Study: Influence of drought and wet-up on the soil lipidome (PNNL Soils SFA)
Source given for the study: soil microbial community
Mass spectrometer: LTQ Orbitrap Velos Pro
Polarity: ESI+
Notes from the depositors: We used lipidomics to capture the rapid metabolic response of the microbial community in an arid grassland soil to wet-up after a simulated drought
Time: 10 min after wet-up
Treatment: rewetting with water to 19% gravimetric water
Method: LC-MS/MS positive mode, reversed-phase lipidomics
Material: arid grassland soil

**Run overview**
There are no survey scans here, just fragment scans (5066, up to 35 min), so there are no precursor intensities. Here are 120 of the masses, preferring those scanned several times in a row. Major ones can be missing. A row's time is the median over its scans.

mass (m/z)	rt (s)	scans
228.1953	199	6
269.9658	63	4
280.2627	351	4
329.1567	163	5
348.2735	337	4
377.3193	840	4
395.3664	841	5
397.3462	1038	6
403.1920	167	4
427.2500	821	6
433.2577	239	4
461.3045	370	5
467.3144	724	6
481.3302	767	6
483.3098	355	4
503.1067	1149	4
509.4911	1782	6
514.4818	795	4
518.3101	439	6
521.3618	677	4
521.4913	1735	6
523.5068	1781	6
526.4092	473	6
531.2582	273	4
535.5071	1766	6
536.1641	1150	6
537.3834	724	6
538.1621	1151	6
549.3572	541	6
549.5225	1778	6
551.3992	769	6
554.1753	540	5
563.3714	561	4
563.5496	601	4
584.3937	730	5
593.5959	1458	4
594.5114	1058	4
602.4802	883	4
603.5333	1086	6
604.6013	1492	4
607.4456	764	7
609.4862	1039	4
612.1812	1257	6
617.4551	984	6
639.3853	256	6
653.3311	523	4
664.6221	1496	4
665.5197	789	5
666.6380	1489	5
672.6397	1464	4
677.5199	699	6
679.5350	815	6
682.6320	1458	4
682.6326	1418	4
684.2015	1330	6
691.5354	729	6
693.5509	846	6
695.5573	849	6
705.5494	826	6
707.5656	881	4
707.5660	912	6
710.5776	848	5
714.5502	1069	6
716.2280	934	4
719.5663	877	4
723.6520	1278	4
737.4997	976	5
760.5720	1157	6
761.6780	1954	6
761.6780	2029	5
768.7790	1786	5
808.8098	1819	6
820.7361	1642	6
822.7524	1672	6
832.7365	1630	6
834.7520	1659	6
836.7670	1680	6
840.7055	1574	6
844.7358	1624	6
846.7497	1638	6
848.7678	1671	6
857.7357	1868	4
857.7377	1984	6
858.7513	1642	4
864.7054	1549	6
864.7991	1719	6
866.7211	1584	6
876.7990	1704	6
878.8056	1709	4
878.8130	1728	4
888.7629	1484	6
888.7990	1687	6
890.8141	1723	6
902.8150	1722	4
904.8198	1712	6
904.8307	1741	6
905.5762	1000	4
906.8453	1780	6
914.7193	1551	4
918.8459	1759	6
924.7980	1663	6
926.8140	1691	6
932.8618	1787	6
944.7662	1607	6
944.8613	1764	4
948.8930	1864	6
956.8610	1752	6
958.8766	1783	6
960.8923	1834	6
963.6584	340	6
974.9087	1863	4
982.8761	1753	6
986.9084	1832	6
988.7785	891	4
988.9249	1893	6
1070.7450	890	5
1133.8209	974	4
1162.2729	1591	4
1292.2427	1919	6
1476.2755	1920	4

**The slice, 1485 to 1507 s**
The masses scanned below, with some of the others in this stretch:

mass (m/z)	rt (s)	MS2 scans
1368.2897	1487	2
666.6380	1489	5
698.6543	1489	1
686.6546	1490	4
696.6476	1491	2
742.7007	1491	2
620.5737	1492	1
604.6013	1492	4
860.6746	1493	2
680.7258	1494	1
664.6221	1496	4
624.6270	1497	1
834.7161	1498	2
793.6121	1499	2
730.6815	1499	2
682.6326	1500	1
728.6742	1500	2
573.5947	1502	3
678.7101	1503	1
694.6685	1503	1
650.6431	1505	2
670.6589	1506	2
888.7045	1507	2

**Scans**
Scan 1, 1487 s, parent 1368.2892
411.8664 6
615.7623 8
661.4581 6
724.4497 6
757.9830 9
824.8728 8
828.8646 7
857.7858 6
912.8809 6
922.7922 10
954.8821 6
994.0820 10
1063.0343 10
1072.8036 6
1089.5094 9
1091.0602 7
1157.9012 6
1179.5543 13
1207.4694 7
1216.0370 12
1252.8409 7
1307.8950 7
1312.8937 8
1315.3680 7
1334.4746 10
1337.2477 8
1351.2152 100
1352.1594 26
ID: Best ion formula, uncertain: C84H171N2O10+. Another ion of the same compound would help confirm this. Much of the strong signal is not assigned to this ion.

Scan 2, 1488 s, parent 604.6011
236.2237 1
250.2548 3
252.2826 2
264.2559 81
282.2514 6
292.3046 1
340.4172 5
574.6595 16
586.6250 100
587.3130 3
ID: Ion formula C40H78NO2+; adduct and structure open. This scan alone may not settle the call. Much of the strong signal is not assigned to this ion.

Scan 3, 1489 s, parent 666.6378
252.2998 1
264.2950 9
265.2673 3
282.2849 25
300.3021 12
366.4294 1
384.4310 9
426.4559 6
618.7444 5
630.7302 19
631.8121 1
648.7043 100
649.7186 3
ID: Best ion formula, uncertain: C42H84NO4+. Much of the strong signal is not assigned to this ion.

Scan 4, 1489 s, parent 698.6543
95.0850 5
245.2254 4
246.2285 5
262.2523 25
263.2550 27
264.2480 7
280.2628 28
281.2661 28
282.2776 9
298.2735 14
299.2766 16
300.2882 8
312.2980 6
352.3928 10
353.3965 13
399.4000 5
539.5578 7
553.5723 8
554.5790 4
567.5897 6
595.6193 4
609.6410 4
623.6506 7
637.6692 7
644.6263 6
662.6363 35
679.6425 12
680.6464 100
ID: Best ion formula, uncertain: C43H86NO5+. The selected precursor is its M+2 isotope peak.

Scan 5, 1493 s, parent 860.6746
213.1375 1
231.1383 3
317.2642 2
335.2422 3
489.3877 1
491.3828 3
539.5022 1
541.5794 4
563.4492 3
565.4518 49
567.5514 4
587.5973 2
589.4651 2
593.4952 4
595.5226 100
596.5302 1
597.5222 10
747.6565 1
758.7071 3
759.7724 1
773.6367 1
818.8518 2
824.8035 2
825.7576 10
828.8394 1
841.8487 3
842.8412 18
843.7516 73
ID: Best ion formula, uncertain: C55H90NO6+.

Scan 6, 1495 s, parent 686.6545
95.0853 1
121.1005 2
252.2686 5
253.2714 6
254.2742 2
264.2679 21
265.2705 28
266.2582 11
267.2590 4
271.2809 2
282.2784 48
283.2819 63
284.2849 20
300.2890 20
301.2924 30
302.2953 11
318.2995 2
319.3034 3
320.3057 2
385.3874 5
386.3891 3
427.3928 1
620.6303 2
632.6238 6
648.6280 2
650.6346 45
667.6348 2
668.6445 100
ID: Best ion formula, uncertain: C42H86NO5+. The selected precursor is its M+2 isotope peak.

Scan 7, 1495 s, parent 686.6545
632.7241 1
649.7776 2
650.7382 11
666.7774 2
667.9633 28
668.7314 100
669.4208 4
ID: Best ion formula, uncertain: C42H86NO5+. The selected precursor is its M+2 isotope peak.

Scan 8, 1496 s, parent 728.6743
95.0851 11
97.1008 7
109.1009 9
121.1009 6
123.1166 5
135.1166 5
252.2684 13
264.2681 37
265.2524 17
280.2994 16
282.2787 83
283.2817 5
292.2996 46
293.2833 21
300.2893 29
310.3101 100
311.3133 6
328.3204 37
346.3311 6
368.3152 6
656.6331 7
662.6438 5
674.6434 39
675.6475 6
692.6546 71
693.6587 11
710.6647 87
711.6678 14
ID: A weak lead: Cer 44:0;O5, C44H89NO6, [M+H]+.
Peaks: 95.0851: C7H11+; 97.1008: C7H13+; 109.1009: C8H13+; 121.1009: C9H13+; 123.1166: C9H15+; 135.1166: C10H15+; 252.2684: C17H34N+; 264.2681: C18H34N+; 265.2524: C18H33O+; 280.2994: C19H38N+; 282.2787: C18H36NO+; 292.2996: C20H38N+; 293.2833: C20H37O+; 300.2893: C18H38NO2+; 310.3101: C20H40NO+; 328.3204: C20H42NO2+; 346.3311: C20H44NO3+; 368.3152: C22H42NO3+; 656.6331: C44H82NO2+; 662.6438: C43H84NO3+; 674.6434: C44H84NO3+; 692.6546: C44H86NO4+; 710.6647: C44H88NO5+

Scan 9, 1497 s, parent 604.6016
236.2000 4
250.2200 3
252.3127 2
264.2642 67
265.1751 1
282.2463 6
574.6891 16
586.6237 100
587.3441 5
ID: Ion formula C40H78NO2+; adduct and structure open. This scan alone may not settle the call. Much of the strong signal is not assigned to this ion.

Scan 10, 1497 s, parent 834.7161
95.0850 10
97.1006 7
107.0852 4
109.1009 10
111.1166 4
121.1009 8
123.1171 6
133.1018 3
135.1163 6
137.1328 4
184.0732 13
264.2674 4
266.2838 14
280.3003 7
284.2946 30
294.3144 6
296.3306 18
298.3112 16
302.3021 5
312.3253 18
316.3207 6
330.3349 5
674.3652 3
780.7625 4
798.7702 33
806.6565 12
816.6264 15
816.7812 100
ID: Fragments with one fitting formula: 135.1163 C10H15+, 123.1171 C9H15+, 121.1009 C9H13+, 109.1009 C8H13+, 97.1006 C7H13+, 95.0850 C7H11+.

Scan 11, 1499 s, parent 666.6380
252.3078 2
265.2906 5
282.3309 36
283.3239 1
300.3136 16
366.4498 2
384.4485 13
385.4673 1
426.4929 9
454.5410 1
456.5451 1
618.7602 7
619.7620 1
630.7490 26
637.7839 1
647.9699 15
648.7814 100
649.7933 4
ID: Best ion formula, uncertain: C42H84NO4+. This scan alone may not settle the call. Much of the strong signal is not assigned to this ion.

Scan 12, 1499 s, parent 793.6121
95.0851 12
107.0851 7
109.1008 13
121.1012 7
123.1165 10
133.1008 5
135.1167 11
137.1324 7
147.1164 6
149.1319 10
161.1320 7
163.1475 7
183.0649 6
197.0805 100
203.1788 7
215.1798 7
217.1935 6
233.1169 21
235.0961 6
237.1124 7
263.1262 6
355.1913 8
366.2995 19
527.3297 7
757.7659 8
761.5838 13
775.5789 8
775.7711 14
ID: Fragments with one fitting formula: 163.1475 C12H19+, 161.1320 C12H17+, 149.1319 C11H17+, 147.1164 C11H15+, 137.1324 C10H17+, 135.1167 C10H15+, 133.1008 C10H13+, 123.1165 C9H15+, 121.1012 C9H13+, 109.1008 C8H13+, 107.0851 C8H11+, 95.0851 C7H11+.

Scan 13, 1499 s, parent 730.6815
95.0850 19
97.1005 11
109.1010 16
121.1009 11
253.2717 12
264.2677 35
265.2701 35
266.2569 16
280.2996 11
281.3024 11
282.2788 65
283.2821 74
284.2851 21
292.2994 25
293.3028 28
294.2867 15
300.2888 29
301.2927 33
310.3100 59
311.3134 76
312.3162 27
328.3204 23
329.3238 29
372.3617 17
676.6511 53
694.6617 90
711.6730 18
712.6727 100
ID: Best ion formula, uncertain: C44H90NO6+. The selected precursor is its M+2 isotope peak.

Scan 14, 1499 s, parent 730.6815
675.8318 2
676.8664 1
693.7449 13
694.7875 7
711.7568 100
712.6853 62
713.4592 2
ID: Best ion formula, uncertain: C44H90NO6+. The selected precursor is its M+2 isotope peak.

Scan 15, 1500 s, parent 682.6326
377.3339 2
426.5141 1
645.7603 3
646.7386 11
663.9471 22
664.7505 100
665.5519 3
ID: Best ion formula, uncertain: C42H84NO5+. Much of the strong signal is not assigned to this ion.

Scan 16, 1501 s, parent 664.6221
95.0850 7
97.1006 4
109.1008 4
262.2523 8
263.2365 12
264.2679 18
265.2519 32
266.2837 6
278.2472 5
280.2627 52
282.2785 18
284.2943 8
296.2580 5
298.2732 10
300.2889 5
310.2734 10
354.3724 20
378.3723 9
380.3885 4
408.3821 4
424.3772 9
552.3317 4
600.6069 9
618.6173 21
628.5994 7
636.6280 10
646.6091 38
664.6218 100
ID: Probably Cer 42:2;O3, C42H81NO4, as [M+H]+.
Peaks: 95.0850: C7H11+; 97.1006: C7H13+; 109.1008: C8H13+; 262.2523: C18H32N+; 263.2365: C18H31O+; 264.2679: C18H34N+; 265.2519: C18H33O+; 266.2837: C18H36N+; 278.2472: C18H32NO+; 280.2627: C18H34NO+; 282.2785: C18H36NO+; 284.2943: C18H38NO+; 296.2580: C18H34NO2+; 298.2732: C18H36NO2+; 300.2889: C18H38NO2+; 310.2734: C19H36NO2+; 354.3724: C23H48NO+; 378.3723: C25H48NO+; 380.3885: C25H50NO+; 408.3821: C26H50NO2+; 424.3772: C26H50NO3+; 600.6069: C41H78NO+; 618.6173: C41H80NO2+; 628.5994: C42H78NO2+; 636.6280: C41H82NO3+; 646.6091: C42H80NO3+; 664.6218: precursor

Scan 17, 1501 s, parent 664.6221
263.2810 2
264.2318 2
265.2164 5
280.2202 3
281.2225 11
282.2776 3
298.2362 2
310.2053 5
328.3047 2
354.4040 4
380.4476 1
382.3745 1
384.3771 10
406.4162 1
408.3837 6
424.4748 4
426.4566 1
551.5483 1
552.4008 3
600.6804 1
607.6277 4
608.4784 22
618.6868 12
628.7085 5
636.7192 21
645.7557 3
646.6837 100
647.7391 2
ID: Ion formula C42H82NO4+; adduct and structure open. This scan alone may not settle the call. Much of the strong signal is not assigned to this ion.

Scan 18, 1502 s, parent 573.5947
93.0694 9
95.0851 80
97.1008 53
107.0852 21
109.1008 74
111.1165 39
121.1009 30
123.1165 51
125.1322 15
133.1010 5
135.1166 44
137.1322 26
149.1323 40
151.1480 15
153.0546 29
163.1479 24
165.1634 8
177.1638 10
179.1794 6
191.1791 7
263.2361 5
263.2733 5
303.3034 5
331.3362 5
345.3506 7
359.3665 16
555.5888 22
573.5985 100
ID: Ion C40H77O+, likely [M+H]+ of C40H76O; structure open.
Peaks: 93.0694: C7H9+; 95.0851: C7H11+; 97.1008: C7H13+; 107.0852: C8H11+; 109.1008: C8H13+; 111.1165: C8H15+; 121.1009: C9H13+; 123.1165: C9H15+; 125.1322: C9H17+; 133.1010: C10H13+; 135.1166: C10H15+; 137.1322: C10H17+; 149.1323: C11H17+; 151.1480: C11H19+; 163.1479: C12H19+; 165.1634: C12H21+; 177.1638: C13H21+; 179.1794: C13H23+; 191.1791: C14H23+; 263.2361: C18H31O+; 263.2733: C19H35+; 303.3034: C22H39+; 331.3362: C24H43+; 345.3506: C25H45+; 359.3665: C26H47+; 573.5985: precursor
Ranked candidates: tetraconta-16,23-dien-3-one, CCCCCCCCCCCCCCCCC=CCCCCCC=CCCCCCCCCCCCCC(=O)CC as [M+H]+ 0.32; CC(=CC(O)C(O)C=C(C)CCCC(C)CCCC(C)CCCC(C)C)CCCC(C)CCCC(C)CCCC(C)C as [M+H-H2O]+ 0.07; not listed 0.61

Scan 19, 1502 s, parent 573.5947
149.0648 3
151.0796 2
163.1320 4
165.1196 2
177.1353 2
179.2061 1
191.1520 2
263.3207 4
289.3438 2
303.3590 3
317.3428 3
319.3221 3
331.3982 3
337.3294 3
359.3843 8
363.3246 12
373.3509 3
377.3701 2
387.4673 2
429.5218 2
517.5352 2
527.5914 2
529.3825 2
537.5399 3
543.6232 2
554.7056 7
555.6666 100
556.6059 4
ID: Best ion formula, uncertain: C40H77O+. This scan alone may not settle the call. Much of the strong signal is not assigned to this ion.

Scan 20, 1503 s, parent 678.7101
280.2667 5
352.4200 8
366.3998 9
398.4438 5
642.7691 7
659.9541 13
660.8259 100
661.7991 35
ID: Likely inorganic or metal-containing ion. This scan alone may not settle the call.

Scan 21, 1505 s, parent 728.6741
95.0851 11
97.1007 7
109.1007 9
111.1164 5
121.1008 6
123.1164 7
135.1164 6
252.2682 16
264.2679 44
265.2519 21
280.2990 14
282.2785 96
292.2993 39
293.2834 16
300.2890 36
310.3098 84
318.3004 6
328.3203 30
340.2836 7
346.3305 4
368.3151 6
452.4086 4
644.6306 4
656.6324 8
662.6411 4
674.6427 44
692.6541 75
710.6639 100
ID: A weak lead: Cer 44:0;O5, C44H89NO6, [M+H]+.
Peaks: 95.0851: C7H11+; 97.1007: C7H13+; 109.1007: C8H13+; 111.1164: C8H15+; 121.1008: C9H13+; 123.1164: C9H15+; 135.1164: C10H15+; 252.2682: C17H34N+; 264.2679: C18H34N+; 265.2519: C18H33O+; 280.2990: C19H38N+; 282.2785: C18H36NO+; 292.2993: C20H38N+; 293.2834: C20H37O+; 300.2890: C18H38NO2+; 310.3098: C20H40NO+; 318.3004: C18H40NO3+; 328.3203: C20H42NO2+; 340.2836: C20H38NO3+; 346.3305: C20H44NO3+; 368.3151: C22H42NO3+; 656.6324: C44H82NO2+; 662.6411: C43H84NO3+; 674.6427: C44H84NO3+; 692.6541: C44H86NO4+; 710.6639: C44H88NO5+

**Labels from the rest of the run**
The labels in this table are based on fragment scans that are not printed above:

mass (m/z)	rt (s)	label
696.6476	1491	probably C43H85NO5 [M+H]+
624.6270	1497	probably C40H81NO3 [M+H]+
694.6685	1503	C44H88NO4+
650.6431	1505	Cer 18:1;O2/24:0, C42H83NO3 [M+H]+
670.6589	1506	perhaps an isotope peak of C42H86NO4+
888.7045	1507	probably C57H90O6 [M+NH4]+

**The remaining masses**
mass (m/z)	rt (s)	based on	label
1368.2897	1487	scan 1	tentatively C84H171N2O10+ (the spectrum may be mixed)
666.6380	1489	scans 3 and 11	tentatively C42H84NO4+ (the spectrum may be mixed)
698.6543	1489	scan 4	perhaps an isotope peak of C43H86NO5+
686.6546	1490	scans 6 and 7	perhaps an isotope peak of C42H86NO5+
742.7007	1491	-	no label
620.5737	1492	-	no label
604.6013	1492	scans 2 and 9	probably C40H78NO2+ (the spectrum may be mixed)
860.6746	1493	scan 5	tentatively C55H90NO6+
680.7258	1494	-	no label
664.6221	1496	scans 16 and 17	likely Cer 42:2;O3, C42H81NO4 [M+H]+
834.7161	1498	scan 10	no label
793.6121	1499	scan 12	no label
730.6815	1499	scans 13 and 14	perhaps an isotope peak of C44H90NO6+
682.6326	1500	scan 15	tentatively C42H84NO5+ (the spectrum may be mixed)
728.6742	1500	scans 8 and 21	tentatively Cer 44:0;O5, C44H89NO6 [M+H]+
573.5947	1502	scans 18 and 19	probably C40H76O [M+H]+
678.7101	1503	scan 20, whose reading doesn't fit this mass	no label